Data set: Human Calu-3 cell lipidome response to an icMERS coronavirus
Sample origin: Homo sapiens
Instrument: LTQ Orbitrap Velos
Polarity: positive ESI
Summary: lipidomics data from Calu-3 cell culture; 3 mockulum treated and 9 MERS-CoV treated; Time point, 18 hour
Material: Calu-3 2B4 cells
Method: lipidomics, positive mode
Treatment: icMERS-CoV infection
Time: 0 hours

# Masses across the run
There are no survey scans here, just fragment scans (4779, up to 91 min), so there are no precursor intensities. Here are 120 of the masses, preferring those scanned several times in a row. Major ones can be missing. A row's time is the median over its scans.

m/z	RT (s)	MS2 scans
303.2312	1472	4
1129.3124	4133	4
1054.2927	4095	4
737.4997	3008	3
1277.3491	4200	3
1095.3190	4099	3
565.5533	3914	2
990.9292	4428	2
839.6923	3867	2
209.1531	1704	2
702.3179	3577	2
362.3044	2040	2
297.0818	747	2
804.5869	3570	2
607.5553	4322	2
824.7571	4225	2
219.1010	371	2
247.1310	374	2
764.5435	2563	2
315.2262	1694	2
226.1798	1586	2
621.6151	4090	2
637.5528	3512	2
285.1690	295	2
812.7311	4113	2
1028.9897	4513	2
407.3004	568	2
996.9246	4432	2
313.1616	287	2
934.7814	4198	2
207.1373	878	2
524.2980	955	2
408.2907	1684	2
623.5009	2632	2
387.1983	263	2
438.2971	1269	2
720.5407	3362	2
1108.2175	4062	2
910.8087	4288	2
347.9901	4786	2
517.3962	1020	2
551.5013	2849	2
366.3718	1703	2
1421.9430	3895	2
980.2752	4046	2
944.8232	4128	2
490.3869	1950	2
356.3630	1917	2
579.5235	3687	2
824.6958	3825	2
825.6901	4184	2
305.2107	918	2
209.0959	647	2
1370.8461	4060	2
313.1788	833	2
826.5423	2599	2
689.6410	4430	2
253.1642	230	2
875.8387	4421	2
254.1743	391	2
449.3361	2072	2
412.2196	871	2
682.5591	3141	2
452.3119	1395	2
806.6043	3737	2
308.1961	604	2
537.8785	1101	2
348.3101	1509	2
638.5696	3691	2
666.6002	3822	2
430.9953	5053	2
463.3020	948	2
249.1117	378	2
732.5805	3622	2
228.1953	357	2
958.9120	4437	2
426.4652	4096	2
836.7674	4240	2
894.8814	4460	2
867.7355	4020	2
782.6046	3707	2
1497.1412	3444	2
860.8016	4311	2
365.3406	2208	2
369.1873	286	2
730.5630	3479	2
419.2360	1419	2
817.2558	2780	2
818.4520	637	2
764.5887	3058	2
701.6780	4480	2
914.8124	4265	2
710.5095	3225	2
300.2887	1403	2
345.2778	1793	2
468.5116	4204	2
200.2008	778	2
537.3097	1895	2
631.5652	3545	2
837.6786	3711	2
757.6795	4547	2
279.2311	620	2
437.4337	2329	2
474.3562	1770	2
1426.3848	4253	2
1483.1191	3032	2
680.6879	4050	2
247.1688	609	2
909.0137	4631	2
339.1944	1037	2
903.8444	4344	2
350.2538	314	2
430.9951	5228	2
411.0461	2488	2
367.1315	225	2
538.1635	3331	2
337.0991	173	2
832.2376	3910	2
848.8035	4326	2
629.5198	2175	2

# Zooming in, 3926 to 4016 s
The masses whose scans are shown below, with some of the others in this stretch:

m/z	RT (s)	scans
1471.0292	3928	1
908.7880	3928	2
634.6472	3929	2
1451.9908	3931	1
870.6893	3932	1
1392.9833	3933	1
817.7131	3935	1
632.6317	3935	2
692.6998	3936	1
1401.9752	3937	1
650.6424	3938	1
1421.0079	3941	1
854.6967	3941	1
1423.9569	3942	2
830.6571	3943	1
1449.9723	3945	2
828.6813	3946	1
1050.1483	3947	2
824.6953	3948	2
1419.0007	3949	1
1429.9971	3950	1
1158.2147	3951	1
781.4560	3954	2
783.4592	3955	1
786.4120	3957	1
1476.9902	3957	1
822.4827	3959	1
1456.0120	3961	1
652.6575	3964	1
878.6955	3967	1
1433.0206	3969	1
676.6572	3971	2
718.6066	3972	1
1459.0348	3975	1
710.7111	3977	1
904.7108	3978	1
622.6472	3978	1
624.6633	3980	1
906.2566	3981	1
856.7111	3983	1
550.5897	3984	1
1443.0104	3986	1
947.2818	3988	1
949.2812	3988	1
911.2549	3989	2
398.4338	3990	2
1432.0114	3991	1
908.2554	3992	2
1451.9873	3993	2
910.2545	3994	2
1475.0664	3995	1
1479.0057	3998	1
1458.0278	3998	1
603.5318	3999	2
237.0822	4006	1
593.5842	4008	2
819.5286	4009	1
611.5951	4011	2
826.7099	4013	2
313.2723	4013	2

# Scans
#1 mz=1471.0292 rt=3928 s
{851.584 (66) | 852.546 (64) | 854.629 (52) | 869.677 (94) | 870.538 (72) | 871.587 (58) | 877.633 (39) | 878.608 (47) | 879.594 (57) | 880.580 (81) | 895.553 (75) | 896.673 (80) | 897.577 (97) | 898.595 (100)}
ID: Ion formula probably C81H150NO17P2+. This scan alone may not settle the call. Some main peaks are unassigned, so the spectrum may be mixed.

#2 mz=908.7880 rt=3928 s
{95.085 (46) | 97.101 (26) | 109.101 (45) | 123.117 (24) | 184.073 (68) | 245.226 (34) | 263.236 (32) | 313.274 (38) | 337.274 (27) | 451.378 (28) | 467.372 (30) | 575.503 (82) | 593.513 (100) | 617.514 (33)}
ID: Fragments with one fitting formula: 123.117 C9H15+, 109.101 C8H13+, 97.101 C7H13+, 95.085 C7H11+. No confident formula. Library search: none.

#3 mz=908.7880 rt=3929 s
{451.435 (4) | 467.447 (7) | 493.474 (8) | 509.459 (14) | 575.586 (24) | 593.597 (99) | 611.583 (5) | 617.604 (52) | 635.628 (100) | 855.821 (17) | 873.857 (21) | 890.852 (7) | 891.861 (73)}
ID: Ion formula probably C55H106NO8+. This scan alone may not settle the call.

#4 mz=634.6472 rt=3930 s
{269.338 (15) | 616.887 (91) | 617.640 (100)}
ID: Ion formula probably C42H84NO2+. Some main peaks are unassigned, so the spectrum may be mixed.

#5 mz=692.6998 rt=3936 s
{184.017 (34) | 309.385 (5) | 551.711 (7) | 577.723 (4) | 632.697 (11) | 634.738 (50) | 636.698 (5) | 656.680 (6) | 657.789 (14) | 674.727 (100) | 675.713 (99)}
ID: Reads as inorganic or metal-containing ion. Confidence 0.65.

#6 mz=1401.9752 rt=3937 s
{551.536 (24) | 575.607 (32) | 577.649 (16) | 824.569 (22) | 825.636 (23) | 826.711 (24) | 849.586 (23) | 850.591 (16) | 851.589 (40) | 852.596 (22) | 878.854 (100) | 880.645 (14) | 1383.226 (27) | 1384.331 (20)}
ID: Ion formula probably C77H143O17P2+. This ion alone may not settle the call. Some main peaks are unassigned, so the spectrum may be mixed.

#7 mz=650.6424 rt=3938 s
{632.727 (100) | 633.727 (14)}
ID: Ion formula probably C42H84NO3+.

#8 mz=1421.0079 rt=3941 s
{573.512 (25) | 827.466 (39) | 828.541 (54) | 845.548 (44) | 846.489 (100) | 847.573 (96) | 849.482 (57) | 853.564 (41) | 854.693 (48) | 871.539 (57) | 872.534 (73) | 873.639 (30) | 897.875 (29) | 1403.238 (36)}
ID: Ion formula probably C77H146NO17P2+. The selected precursor is its M+2 isotope peak.

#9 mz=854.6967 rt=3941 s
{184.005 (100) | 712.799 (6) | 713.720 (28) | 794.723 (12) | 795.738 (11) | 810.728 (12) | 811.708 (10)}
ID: Ion formula probably C50H97NO7P+. This scan alone may not settle the call. Some main peaks are unassigned, so the spectrum may be mixed.

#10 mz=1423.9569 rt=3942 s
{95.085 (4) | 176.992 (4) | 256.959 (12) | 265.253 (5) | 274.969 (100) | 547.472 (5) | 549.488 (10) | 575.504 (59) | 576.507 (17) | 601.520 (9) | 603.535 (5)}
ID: Tentatively the lipid CL 68:4 (C77H142O17P2, [M+Na]+). Confidence 0.52.
Fragment ions: 274.969 C3H10NaO9P2+; 265.253 C18H33O+; 256.959 C3H8NaO8P2+; 176.992 C3H7NaO5P+; 95.085 C7H11+

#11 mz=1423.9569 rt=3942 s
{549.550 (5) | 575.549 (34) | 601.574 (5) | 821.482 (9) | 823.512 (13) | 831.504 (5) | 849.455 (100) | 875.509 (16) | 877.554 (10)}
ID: Ion formula probably C77H142NaO17P2+. This scan alone may not settle the call. Some main peaks are unassigned, so the spectrum may be mixed.

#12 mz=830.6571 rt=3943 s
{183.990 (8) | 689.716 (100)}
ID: Ion formula probably C47H93NO8P+. This scan alone may not settle the call. Some main peaks are unassigned, so the spectrum may be mixed.

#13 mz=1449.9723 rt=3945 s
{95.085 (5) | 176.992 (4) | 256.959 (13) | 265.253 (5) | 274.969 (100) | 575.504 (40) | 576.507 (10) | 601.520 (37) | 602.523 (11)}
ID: Ion formula probably C79H144NaO17P2+. Confidence 0.64.
Fragment ions: 274.969 C3H10NaO9P2+; 265.253 C18H33O+; 256.959 C3H8NaO8P2+; 176.992 C3H7NaO5P+; 95.085 C7H11+

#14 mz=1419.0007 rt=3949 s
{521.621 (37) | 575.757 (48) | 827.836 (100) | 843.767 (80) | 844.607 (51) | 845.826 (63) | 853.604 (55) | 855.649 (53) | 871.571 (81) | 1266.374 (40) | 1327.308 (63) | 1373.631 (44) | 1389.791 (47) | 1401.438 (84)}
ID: Ion formula probably C77H146NO17P2+. This scan alone may not settle the call. Some main peaks are unassigned, so the spectrum may be mixed.

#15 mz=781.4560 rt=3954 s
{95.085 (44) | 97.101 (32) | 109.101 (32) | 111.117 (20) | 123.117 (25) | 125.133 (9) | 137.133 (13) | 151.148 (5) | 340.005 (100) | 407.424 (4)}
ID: Fragments with one fitting formula: 137.133 C10H17+, 125.133 C9H17+, 123.117 C9H15+, 111.117 C8H15+, 109.101 C8H13+, 97.101 C7H13+, 95.085 C7H11+. No confident formula. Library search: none.

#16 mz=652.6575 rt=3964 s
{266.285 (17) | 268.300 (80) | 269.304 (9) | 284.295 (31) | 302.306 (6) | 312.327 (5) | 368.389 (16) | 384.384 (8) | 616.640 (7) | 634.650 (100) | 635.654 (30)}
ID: Level 3: C42H85NO3 | [M+H]+ | Cer 42:0;O2 or isomer. Sum composition; the individual chains are not resolved.
Fragment ions: 634.650 C42H84NO2+ (loss of H2O); 616.640 C42H82NO+ (loss of 2 H2O); 368.389 C24H50NO+; 312.327 C20H42NO+; 302.306 C18H40NO2+; 284.295 C18H38NO+; 268.300 C18H38N+; 266.285 C18H36N+

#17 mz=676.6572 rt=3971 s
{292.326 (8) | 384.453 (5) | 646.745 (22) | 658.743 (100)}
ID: Composition C44H86NO3+; not identified further. This scan alone may not settle the call. Some main peaks are unassigned, so the spectrum may be mixed.

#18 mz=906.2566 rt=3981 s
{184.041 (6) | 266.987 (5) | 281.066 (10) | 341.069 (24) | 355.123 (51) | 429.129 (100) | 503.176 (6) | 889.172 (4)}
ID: Reads as siloxane background ion. This scan alone may not settle the call. Confidence 0.93.

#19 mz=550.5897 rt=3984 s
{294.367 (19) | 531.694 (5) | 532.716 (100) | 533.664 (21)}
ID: Composition C37H76NO+; not identified further. This scan alone may not settle the call.

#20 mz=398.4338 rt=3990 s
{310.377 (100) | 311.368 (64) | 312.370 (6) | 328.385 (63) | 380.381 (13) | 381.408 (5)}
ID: Ion formula probably C26H56NO+. Some main peaks are unassigned, so the spectrum may be mixed.

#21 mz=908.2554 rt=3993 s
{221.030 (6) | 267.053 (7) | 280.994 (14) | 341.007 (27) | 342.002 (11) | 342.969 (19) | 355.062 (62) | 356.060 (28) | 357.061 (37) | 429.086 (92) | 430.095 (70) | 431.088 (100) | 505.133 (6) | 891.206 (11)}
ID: Reads as siloxane background ion. This scan alone may not settle the call. Confidence 0.93.

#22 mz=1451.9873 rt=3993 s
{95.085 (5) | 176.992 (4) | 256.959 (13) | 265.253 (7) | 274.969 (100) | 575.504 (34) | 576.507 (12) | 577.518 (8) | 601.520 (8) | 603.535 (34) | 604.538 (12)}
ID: Likely formula C79H146O17P2 ([M+Na]+, ion C79H146NaO17P2+). Confidence 0.77. Likely class: Glycerophospholipids.
Fragment ions: 274.969 C3H10NaO9P2+; 265.253 C18H33O+; 256.959 C3H8NaO8P2+; 176.992 C3H7NaO5P+; 95.085 C7H11+

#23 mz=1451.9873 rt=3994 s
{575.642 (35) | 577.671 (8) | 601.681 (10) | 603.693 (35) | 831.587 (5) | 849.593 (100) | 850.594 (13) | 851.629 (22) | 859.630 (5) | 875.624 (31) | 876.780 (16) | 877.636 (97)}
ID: Ion formula probably C79H146NaO17P2+. This scan alone may not settle the call. Some main peaks are unassigned, so the spectrum may be mixed.

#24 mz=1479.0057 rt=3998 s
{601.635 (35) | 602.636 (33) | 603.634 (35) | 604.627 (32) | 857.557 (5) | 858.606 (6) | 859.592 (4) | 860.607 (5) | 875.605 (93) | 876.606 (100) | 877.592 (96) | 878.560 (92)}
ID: Ion formula probably C81H148NaO17P2+. The selected precursor is its M+1 isotope peak.

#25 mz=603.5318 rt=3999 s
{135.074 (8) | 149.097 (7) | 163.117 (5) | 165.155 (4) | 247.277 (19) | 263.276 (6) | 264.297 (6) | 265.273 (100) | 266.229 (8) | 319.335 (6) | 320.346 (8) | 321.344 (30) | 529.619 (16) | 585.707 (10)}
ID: Composition C39H71O4+; not identified further. This scan alone may not settle the call.

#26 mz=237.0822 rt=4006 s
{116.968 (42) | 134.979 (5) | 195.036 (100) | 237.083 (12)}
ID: Reads as inorganic or metal-containing ion. Confidence 0.93.

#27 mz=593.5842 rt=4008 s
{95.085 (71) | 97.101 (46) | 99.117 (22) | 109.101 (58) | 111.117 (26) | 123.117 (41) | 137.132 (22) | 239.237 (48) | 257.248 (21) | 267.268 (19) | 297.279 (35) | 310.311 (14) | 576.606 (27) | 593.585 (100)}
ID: Ion formula probably C39H77O3+. This scan alone may not settle the call. Confidence 0.70.
Fragment ions: 593.585 precursor; 297.279 C19H37O2+; 267.268 C18H35O+; 257.248 C16H33O2+; 239.237 C16H31O+; 137.132 C10H17+; 123.117 C9H15+; 111.117 C8H15+; 109.101 C8H13+; 99.117 C7H15+; 97.101 C7H13+; 95.085 C7H11+

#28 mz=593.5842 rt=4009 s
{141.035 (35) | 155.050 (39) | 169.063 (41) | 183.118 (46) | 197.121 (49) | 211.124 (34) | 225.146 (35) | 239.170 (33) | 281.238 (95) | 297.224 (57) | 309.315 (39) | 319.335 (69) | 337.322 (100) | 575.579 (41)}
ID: Ion formula probably C39H77O3+.

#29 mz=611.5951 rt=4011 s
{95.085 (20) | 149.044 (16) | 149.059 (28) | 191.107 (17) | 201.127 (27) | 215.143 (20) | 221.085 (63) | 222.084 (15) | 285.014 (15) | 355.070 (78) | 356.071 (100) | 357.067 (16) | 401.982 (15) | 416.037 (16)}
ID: Composition C39H79O4+; not identified further. This scan alone may not settle the call.

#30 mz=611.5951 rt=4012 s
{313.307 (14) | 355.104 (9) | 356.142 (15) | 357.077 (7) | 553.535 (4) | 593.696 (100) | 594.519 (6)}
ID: Ion formula probably C39H79O4+. This scan alone may not settle the call.

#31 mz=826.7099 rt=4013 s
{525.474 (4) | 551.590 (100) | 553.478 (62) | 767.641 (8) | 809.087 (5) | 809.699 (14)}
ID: Composition C49H96NO8+; not identified further. This scan alone may not settle the call.

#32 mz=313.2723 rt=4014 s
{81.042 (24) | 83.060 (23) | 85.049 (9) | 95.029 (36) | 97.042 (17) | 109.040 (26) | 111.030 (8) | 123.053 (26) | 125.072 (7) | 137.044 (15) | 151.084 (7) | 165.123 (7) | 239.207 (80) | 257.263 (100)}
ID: Composition C19H37O3+; not identified further. This scan alone may not settle the call. Some main peaks are unassigned, so the spectrum may be mixed.

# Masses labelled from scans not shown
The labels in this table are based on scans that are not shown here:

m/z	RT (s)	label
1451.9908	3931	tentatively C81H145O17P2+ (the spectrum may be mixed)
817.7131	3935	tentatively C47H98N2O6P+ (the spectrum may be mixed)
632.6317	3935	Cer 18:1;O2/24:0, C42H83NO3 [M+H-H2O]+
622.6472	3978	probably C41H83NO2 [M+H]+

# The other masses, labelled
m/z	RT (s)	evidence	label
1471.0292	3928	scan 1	tentatively C81H150NO17P2+ (the spectrum may be mixed)
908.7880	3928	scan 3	tentatively C55H106NO8+
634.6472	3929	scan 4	tentatively C42H84NO2+ (the spectrum may be mixed)
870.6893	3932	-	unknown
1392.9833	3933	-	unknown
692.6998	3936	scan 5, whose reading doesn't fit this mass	unknown
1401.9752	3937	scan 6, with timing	probably [M+H]+ of the molecule that gives 1423.9569 (tentatively CL 68:4)
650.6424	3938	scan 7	tentatively C42H84NO3+
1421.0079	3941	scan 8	perhaps an isotope peak of C77H146NO17P2+
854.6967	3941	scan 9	tentatively C50H97NO7P+ (the spectrum may be mixed)
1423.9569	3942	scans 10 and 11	tentatively CL 68:4, C77H142O17P2 [M+Na]+
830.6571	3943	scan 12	tentatively C47H93NO8P+ (the spectrum may be mixed)
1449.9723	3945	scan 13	tentatively C79H144NaO17P2+
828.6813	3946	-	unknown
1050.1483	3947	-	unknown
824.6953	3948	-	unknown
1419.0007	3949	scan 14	tentatively C77H146NO17P2+ (the spectrum may be mixed)
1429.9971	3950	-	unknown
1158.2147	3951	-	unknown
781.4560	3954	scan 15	unknown
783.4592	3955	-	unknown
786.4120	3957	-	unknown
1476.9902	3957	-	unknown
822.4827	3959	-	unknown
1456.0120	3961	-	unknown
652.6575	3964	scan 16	tentatively Cer 42:0;O2 or an isomer, C42H85NO3 [M+H]+
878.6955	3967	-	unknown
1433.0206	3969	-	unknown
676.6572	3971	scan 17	probably C44H86NO3+ (the spectrum may be mixed)
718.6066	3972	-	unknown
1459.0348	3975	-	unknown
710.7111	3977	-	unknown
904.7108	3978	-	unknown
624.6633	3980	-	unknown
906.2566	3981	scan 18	probably a siloxane background ion
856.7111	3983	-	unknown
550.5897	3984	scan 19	probably C37H76NO+
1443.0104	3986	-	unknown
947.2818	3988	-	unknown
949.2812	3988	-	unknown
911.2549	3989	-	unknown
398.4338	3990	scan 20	tentatively C26H56NO+ (the spectrum may be mixed)
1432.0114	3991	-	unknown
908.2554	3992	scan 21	probably a siloxane background ion
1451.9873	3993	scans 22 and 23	probably C79H146O17P2 [M+Na]+
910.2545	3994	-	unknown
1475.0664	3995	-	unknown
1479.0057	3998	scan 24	perhaps an isotope peak of C81H148NaO17P2+
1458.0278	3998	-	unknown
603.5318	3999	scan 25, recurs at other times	probably C39H71O4+ (perhaps background, or a peak's tail)
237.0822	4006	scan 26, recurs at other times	probably an inorganic or metal-containing ion (perhaps background, or a peak's tail)
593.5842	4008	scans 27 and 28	tentatively C39H77O3+
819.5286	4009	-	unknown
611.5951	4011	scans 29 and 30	probably C39H79O4+
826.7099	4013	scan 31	probably C49H96NO8+
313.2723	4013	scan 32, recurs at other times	probably C19H37O3+ (the spectrum may be mixed) (perhaps background, or a peak's tail)

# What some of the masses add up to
- At 3942 s, 2 masses probably come from one molecule, tentatively CL 68:4 (C77H142O17P2): 1423.9569 [M+Na]+ and 1401.9752 [M+H]+.